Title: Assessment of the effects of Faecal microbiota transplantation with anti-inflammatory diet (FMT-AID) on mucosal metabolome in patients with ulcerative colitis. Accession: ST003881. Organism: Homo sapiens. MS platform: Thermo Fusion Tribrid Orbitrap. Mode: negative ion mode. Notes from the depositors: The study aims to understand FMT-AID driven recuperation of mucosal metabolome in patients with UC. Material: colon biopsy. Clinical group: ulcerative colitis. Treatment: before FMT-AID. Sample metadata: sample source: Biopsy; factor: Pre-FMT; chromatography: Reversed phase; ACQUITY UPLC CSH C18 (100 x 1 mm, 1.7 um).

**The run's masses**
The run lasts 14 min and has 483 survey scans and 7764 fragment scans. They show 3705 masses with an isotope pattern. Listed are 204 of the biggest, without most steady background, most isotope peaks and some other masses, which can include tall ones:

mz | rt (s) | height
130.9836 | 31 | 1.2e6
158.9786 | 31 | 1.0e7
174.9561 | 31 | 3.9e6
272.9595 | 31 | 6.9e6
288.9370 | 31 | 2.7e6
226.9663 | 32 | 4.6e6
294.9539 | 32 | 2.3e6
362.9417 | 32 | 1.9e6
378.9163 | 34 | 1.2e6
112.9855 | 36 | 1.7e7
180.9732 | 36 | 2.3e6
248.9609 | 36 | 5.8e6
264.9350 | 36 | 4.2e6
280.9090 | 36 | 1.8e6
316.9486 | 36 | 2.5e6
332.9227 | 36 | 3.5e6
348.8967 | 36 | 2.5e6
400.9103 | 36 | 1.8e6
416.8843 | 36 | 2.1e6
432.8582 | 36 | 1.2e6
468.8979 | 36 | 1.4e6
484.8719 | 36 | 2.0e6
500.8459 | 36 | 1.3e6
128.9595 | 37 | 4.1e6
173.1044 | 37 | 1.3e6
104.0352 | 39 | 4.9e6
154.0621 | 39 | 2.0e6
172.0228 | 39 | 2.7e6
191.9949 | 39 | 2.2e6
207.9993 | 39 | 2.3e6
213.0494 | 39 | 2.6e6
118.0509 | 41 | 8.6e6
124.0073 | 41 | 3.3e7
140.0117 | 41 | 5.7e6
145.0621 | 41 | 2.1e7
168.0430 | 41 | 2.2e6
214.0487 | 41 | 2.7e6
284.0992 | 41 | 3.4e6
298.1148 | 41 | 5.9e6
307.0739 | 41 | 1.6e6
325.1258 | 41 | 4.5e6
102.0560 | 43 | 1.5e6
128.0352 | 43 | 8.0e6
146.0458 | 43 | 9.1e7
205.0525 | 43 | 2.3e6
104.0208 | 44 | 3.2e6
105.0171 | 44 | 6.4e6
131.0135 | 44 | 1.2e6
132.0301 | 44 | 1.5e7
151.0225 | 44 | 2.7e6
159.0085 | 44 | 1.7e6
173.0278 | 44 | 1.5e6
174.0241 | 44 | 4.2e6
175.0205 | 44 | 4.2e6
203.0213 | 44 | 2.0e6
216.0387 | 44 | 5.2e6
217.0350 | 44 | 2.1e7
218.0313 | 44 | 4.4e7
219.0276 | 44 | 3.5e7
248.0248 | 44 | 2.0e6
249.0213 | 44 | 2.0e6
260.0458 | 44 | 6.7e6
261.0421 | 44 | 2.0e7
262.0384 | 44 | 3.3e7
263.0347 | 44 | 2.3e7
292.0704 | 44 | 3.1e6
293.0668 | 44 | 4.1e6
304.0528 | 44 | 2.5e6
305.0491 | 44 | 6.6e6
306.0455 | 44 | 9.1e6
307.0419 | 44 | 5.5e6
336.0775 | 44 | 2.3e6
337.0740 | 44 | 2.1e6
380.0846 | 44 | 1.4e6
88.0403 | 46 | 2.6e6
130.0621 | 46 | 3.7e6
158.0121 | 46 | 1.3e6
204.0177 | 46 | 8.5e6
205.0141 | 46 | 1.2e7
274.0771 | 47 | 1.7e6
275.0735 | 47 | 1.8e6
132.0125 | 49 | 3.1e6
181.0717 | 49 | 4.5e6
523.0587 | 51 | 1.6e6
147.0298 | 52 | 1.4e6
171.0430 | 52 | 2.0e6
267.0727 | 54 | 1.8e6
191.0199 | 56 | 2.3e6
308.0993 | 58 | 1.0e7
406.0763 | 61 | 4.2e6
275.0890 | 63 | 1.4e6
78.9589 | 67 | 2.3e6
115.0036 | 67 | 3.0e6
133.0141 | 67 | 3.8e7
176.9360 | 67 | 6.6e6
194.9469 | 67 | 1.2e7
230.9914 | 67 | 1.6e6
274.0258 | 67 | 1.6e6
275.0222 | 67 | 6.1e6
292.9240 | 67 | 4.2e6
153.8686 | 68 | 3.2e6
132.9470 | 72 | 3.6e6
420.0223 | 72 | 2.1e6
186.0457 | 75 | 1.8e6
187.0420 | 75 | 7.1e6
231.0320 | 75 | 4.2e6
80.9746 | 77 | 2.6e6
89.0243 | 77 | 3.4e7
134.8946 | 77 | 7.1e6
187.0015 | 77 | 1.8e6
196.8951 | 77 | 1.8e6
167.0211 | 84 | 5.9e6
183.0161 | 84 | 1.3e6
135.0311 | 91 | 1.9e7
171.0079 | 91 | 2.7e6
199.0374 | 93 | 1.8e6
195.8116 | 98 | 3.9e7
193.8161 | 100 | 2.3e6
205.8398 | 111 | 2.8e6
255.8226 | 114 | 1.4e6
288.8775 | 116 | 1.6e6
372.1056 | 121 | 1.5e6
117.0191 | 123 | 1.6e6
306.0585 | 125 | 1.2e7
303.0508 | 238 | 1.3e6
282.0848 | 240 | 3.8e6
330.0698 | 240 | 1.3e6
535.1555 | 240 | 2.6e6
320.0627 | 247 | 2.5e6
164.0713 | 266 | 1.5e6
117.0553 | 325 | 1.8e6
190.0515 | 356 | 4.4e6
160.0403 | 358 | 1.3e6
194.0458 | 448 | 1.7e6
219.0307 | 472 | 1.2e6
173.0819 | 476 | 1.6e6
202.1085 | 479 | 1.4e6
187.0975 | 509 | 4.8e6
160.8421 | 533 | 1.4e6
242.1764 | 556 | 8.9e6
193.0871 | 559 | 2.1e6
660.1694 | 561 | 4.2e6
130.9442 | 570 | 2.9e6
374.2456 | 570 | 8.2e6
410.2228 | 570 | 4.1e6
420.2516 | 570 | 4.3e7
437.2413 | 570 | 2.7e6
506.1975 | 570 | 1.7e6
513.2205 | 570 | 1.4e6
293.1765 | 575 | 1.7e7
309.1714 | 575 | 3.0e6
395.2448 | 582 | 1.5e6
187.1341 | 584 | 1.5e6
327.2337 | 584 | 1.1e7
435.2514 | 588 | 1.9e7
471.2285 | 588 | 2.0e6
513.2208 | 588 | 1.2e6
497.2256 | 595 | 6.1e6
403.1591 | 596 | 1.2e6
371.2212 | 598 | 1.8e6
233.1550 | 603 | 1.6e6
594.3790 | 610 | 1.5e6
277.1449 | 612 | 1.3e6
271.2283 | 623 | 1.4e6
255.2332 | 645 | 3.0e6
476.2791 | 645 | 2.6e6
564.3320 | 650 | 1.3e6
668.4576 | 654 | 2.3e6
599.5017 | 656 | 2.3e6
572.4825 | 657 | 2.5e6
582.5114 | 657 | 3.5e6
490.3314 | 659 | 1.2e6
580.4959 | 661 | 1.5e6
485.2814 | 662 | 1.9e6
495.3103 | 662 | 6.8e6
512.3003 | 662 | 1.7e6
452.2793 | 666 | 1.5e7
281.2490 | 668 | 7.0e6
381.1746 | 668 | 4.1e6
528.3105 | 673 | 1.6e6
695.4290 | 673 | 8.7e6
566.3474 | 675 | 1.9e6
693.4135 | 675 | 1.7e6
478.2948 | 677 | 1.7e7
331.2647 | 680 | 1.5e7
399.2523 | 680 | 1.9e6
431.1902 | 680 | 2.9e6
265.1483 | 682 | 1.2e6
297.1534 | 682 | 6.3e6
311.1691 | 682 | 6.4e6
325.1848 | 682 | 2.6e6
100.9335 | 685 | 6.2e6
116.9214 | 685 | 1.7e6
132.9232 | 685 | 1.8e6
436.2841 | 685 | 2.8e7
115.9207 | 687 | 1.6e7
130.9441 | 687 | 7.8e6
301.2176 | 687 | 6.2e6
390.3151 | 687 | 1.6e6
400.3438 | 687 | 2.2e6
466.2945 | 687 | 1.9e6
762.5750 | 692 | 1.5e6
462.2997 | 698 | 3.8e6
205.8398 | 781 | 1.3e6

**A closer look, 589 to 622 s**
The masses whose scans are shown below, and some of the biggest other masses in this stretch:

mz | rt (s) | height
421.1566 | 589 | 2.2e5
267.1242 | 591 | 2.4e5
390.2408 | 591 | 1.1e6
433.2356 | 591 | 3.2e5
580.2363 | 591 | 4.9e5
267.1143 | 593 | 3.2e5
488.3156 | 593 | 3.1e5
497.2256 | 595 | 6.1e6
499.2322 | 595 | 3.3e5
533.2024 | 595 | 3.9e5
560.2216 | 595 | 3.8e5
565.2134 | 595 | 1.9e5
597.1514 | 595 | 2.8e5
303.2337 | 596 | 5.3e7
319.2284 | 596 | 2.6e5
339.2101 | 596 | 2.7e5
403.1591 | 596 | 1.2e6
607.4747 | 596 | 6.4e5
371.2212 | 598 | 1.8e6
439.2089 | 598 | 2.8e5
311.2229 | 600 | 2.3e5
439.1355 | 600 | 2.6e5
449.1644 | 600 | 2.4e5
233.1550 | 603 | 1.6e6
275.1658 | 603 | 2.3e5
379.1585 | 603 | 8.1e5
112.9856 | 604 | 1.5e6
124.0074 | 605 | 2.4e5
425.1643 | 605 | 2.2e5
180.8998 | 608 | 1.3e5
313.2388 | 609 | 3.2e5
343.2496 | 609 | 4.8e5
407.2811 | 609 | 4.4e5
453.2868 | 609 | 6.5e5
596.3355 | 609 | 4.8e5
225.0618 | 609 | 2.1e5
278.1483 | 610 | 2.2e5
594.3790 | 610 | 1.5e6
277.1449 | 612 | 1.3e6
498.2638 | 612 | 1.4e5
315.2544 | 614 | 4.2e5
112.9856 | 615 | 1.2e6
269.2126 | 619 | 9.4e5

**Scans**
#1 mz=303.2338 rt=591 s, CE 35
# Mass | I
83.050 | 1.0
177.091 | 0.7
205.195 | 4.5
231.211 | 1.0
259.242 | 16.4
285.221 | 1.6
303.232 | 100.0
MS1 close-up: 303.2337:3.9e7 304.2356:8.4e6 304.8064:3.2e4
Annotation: Tentative: FA 20:4 (C20H32O2, [M-H]-). (fatty acid).
Fragment ions:
83.050 = C5H7O-
177.091 = C11H13O2- (loss of C9H18)
205.195 = C15H25- (loss of C5H6O2)
231.211 = C17H27- (loss of C3H4O2)
259.242 = C19H31- (loss of CO2)
285.221 = C20H29O- (loss of H2O)
303.232 = precursor

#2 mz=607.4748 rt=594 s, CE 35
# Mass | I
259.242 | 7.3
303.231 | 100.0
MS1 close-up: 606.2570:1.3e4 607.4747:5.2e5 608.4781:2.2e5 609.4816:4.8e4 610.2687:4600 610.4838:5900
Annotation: Appears at about the same time as scan 1, and the two masses fit one molecule, C20H32O2, as [M-H]- there and [2M-H]- here. So this ion is probably C40H63O4-.
Fragment ions:
259.242 = C19H31-
303.231 = C20H31O2-

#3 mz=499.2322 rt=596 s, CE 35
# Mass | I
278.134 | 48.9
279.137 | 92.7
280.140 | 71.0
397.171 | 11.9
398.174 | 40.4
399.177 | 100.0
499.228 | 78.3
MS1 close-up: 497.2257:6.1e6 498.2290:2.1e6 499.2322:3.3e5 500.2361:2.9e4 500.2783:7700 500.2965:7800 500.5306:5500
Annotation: Likely formula C31H31FN2O3 ([M-H]-, ion C31H30FN2O3-). The selected precursor is its M+2 isotope peak. (p = 0.72)

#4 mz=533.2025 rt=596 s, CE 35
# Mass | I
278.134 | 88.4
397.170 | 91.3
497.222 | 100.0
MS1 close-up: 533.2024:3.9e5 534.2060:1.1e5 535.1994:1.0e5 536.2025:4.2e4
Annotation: Likely formula C31H31FN2O3 ([M+Cl]-, ion C31H31ClFN2O3-). (p = 0.73). Likely class: Pyrroles. This ion alone may not settle the call.
Fragment ions:
278.134 = C19H17FN-
497.222 = C31H30FN2O3- (loss of HCl)

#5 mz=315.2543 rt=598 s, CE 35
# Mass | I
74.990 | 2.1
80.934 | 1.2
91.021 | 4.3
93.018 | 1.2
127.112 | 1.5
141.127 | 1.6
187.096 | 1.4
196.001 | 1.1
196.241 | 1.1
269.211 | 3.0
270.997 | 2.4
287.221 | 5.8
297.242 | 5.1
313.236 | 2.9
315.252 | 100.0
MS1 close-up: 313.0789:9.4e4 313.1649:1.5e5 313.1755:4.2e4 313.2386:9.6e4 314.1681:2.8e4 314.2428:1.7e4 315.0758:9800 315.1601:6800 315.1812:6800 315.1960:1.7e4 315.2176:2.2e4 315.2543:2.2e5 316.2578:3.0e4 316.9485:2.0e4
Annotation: Likely formula C18H36O4 ([M-H]-, ion C18H35O4-). (p = 0.94). Likely class: Fatty Acyls.
Possible structures for C18H36O4 [M-H]- (probability):
9,18-dihydroxyoctadecanoic acid, O=C(O)CCCCCCCC(O)CCCCCCCCCO 0.14
10,18-dihydroxyoctadecanoic acid, O=C(O)CCCCCCCCC(O)CCCCCCCCO 0.09
9,10-Dihydroxystearic acid, CCCCCCCCC(O)C(O)CCCCCCCC(=O)O 0.06
ethyl 9,16-dihydroxyhexadecanoate, CCOC(=O)CCCCCCCC(O)CCCCCCCO 0.04
9,16-dihydroxyoctadecanoic acid, CCC(O)CCCCCCC(O)CCCCCCCC(=O)O 0.03
other 0.64
Fragment ions:
93.018 = C2H5O4-
127.112 = C8H15O- (loss of C10H20O3)
141.127 = C9H17O- (loss of C9H18O3)
187.096 = C9H15O4- (loss of C9H20)
269.211 = C16H29O3- (loss of C2H6O)
287.221 = C16H31O4- (loss of C2H4)
297.242 = C18H33O3- (loss of H2O)
315.252 = precursor

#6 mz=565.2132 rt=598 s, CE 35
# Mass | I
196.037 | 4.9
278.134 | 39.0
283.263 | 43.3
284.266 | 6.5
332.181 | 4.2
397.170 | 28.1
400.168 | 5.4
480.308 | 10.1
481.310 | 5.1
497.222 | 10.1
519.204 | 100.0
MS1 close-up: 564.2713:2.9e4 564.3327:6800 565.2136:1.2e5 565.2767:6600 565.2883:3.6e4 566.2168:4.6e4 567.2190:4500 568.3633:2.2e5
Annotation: Appears at about the same time as scan 4, and the two masses fit one molecule, C31H31FN2O3, as [M+Cl]- there and [M-H+HCOONa]- here. From this scan alone: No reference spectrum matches. Tentative formulas, best first: C18H38N4O14P- 0.32. Losses from the precursor: CH2O2 to 519.204.

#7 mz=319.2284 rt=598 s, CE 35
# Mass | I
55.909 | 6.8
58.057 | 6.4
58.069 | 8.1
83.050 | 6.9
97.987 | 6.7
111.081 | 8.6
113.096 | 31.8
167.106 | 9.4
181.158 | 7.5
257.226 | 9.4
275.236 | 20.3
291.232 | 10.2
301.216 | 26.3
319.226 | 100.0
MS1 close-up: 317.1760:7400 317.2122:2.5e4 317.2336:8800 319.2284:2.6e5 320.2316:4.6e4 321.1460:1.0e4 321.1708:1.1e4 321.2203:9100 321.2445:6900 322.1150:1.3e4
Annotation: Likely formula C20H32O3 ([M-H]-, ion C20H31O3-). (p = 0.99).
Fragment ions:
83.050 = C5H7O-
111.081 = C7H11O-
113.096 = C7H13O-
167.106 = C10H15O2- (loss of C10H16O)
181.158 = C12H21O- (loss of C8H10O2)
257.226 = C19H29- (loss of CH2O3)
275.236 = C19H31O- (loss of CO2)
301.216 = C20H29O2- (loss of H2O)
319.226 = precursor

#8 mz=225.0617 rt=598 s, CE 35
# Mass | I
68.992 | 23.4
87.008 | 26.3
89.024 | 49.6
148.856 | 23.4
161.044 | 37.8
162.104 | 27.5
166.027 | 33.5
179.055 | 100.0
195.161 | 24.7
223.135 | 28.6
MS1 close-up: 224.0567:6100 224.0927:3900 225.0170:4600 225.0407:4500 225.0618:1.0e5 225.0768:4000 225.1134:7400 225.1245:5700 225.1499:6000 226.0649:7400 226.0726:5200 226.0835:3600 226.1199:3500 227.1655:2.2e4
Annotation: Ion formula C7H13O8-; adduct and structure open. (p = 1.00). Likely class: Organooxygen compounds.
Fragment ions:
87.008 = C3H3O3- (loss of C4H10O5)
89.024 = C3H5O3- (loss of C4H8O5)
161.044 = C6H9O5- (loss of CH2O2 + H2O)
179.055 = C6H11O6- (loss of CH2O2)

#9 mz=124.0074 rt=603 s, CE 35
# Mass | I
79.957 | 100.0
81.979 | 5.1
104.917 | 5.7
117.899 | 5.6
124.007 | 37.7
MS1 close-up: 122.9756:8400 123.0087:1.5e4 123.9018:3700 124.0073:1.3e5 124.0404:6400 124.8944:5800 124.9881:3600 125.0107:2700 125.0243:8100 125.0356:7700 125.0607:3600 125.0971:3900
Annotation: [M-H]- of C2H7NO3S; a weak lead is Taurine, NCCS(=O)(=O)O or something close to it. (p = 0.52).
Possible structures for C2H7NO3S [M-H]- (probability):
Taurine, NCCS(=O)(=O)O 0.48
dimethylsulfamic acid, CN(C)S(=O)(=O)O 0.04
other 0.48

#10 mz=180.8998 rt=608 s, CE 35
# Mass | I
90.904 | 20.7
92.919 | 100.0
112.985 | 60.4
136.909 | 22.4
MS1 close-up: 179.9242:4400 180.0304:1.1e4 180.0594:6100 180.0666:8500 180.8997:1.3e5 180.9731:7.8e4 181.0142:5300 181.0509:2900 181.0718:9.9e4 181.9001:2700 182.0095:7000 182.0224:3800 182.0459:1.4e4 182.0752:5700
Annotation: Likely inorganic or metal-containing ion. (p = 0.80) The spectrum may be mixed.

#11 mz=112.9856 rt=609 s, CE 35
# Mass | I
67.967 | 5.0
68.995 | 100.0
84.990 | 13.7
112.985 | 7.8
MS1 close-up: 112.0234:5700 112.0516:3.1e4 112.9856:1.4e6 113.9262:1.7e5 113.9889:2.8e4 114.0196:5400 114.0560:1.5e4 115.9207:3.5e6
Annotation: Ion formula C2F3O2-; adduct and structure open. (p = 0.99). Likely class: Carboxylic acids and derivatives.
Fragment ions:
68.995 = CF3- (loss of CO2)
84.990 = CF3O- (loss of CO)
112.985 = precursor

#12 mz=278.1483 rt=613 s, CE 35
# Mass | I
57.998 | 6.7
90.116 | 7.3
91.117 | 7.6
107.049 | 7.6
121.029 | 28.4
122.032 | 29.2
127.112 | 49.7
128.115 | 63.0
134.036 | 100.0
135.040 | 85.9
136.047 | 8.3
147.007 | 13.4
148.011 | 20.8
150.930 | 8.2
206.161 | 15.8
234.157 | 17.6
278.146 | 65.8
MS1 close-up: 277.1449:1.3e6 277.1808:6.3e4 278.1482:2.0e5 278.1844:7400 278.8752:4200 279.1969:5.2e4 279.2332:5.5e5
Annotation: Ion formula C16H21O4-; adduct and structure open. The selected precursor is its M+1 isotope peak.

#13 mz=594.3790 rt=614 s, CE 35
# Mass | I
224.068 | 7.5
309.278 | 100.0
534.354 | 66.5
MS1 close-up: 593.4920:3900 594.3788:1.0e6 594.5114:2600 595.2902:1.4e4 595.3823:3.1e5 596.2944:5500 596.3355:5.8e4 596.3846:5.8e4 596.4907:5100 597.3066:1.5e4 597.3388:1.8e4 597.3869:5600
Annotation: LPC 20:1, C28H56NO7P, [M+HCOO]-; lysophosphatidylcholine by its class-specific fragments. Double-bond position and branching are not determined.
Fragment ions:
224.068 = C7H15NO5P-
309.278 = C20H37O2-
534.354 = C27H53NO7P- (loss of C2H4O2)

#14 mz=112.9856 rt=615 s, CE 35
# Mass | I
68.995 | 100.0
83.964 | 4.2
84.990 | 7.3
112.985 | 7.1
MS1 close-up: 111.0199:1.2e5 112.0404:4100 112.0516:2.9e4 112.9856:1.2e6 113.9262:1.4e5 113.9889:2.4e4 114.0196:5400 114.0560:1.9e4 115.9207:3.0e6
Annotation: Ion formula C2F3O2-; adduct and structure open. (p = 0.96).
Fragment ions:
68.995 = CF3- (loss of CO2)
84.990 = CF3O- (loss of CO)
112.985 = precursor

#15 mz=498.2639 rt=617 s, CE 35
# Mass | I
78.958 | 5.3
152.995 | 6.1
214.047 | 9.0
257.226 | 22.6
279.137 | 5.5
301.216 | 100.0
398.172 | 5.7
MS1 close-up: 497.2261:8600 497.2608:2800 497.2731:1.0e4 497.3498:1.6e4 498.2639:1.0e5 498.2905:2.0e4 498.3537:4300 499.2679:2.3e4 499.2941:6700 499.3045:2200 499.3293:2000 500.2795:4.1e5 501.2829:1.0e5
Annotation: [M-H]- of LPE 20:5, C25H42NO7P (rule-based lipid annotation).
Fragment ions:
78.958 = O3P-
152.995 = C3H6O5P-
214.047 = C5H13NO6P-
257.226 = C19H29-
301.216 = C20H29O2- (loss of C5H12NO5P)
398.172 = C19H29NO6P- (loss of C6H12O)

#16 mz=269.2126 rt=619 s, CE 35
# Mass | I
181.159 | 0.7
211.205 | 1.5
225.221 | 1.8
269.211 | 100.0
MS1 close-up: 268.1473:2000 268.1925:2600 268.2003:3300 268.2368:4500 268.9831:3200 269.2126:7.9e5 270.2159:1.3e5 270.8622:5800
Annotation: Ion formula C16H29O3-; adduct and structure open. Possibly formed in the source. (p = 0.96).
Fragment ions:
181.159 = C12H21O- (loss of C4H8O2)
211.205 = C14H27O- (loss of C2H2O2)
225.221 = C15H29O- (loss of CO2)
269.211 = precursor

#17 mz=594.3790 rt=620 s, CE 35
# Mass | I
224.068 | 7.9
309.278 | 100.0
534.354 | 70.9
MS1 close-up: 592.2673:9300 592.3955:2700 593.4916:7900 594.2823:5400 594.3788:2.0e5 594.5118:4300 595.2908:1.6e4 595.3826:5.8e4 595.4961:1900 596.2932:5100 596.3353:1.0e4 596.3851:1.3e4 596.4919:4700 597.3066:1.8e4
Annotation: Level 3: LPC 20:1 | C28H56NO7P | [M+HCOO]-.
Fragment ions:
224.068 = C7H15NO5P-
309.278 = C20H37O2-
534.354 = C27H53NO7P- (loss of C2H4O2)

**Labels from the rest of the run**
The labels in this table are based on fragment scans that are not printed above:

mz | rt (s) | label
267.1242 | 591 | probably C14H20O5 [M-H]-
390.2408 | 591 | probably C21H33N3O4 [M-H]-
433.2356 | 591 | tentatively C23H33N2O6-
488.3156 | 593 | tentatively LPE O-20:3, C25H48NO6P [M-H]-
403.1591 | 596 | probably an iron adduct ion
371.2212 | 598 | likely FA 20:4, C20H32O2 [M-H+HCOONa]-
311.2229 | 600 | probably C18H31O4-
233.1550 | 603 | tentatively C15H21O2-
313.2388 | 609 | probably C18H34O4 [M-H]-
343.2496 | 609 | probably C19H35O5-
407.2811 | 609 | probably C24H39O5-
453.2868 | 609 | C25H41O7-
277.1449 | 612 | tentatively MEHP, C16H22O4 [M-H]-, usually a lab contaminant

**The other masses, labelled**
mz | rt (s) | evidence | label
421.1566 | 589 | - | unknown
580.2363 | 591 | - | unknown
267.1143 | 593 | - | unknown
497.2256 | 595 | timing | probably [M-H]- of the molecule that gives 533.2024 (C31H31FN2O3)
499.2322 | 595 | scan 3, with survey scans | probably an isotope peak of 497.2256
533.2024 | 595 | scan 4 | probably C31H31FN2O3 [M+Cl]-
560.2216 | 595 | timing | probably [M+NO3]- of the molecule that gives 533.2024 (C31H31FN2O3)
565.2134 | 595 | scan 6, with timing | probably [M-H+HCOONa]- of the molecule that gives 533.2024 (C31H31FN2O3)
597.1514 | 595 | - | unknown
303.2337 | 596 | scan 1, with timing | probably [M-H]- of the molecule that gives 371.2212 (likely FA 20:4)
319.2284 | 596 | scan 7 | probably C20H32O3 [M-H]-
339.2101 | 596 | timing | probably [M+Cl]- of the molecule that gives 371.2212 (likely FA 20:4)
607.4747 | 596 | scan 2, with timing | probably [2M-H]- of the molecule that gives 371.2212 (likely FA 20:4)
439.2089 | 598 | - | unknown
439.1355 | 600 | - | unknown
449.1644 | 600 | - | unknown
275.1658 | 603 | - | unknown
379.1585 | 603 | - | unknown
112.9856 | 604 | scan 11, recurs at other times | C2F3O2- (perhaps background, or a peak's tail)
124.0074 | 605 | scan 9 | tentatively Taurine or an isomer, C2H7NO3S [M-H]-
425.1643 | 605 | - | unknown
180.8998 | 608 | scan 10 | probably an inorganic or metal-containing ion
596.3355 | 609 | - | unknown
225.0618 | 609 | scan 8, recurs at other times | C7H13O8- (perhaps background, or a peak's tail)
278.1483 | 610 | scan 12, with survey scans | probably an isotope peak of 277.1449
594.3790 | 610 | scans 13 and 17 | LPC 20:1, C28H56NO7P [M+HCOO]-
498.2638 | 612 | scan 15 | LPE 20:5, C25H42NO7P [M-H]-
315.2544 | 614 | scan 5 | probably C18H36O4 [M-H]-
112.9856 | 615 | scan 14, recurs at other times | C2F3O2- (perhaps background, or a peak's tail)
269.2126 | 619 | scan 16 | C16H29O3-

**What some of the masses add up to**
- At 595 s, 4 masses probably come from one molecule, C31H31FN2O3: 533.2024 [M+Cl]-, 497.2256 [M-H]-, 560.2216 [M+NO3]- and 565.2134 [M-H+HCOONa]-.
- At 598 s, 4 masses probably come from one molecule, likely FA 20:4 (C20H32O2): 371.2212 [M-H+HCOONa]-, 303.2337 [M-H]-, 339.2101 [M+Cl]- and 607.4747 [2M-H]-.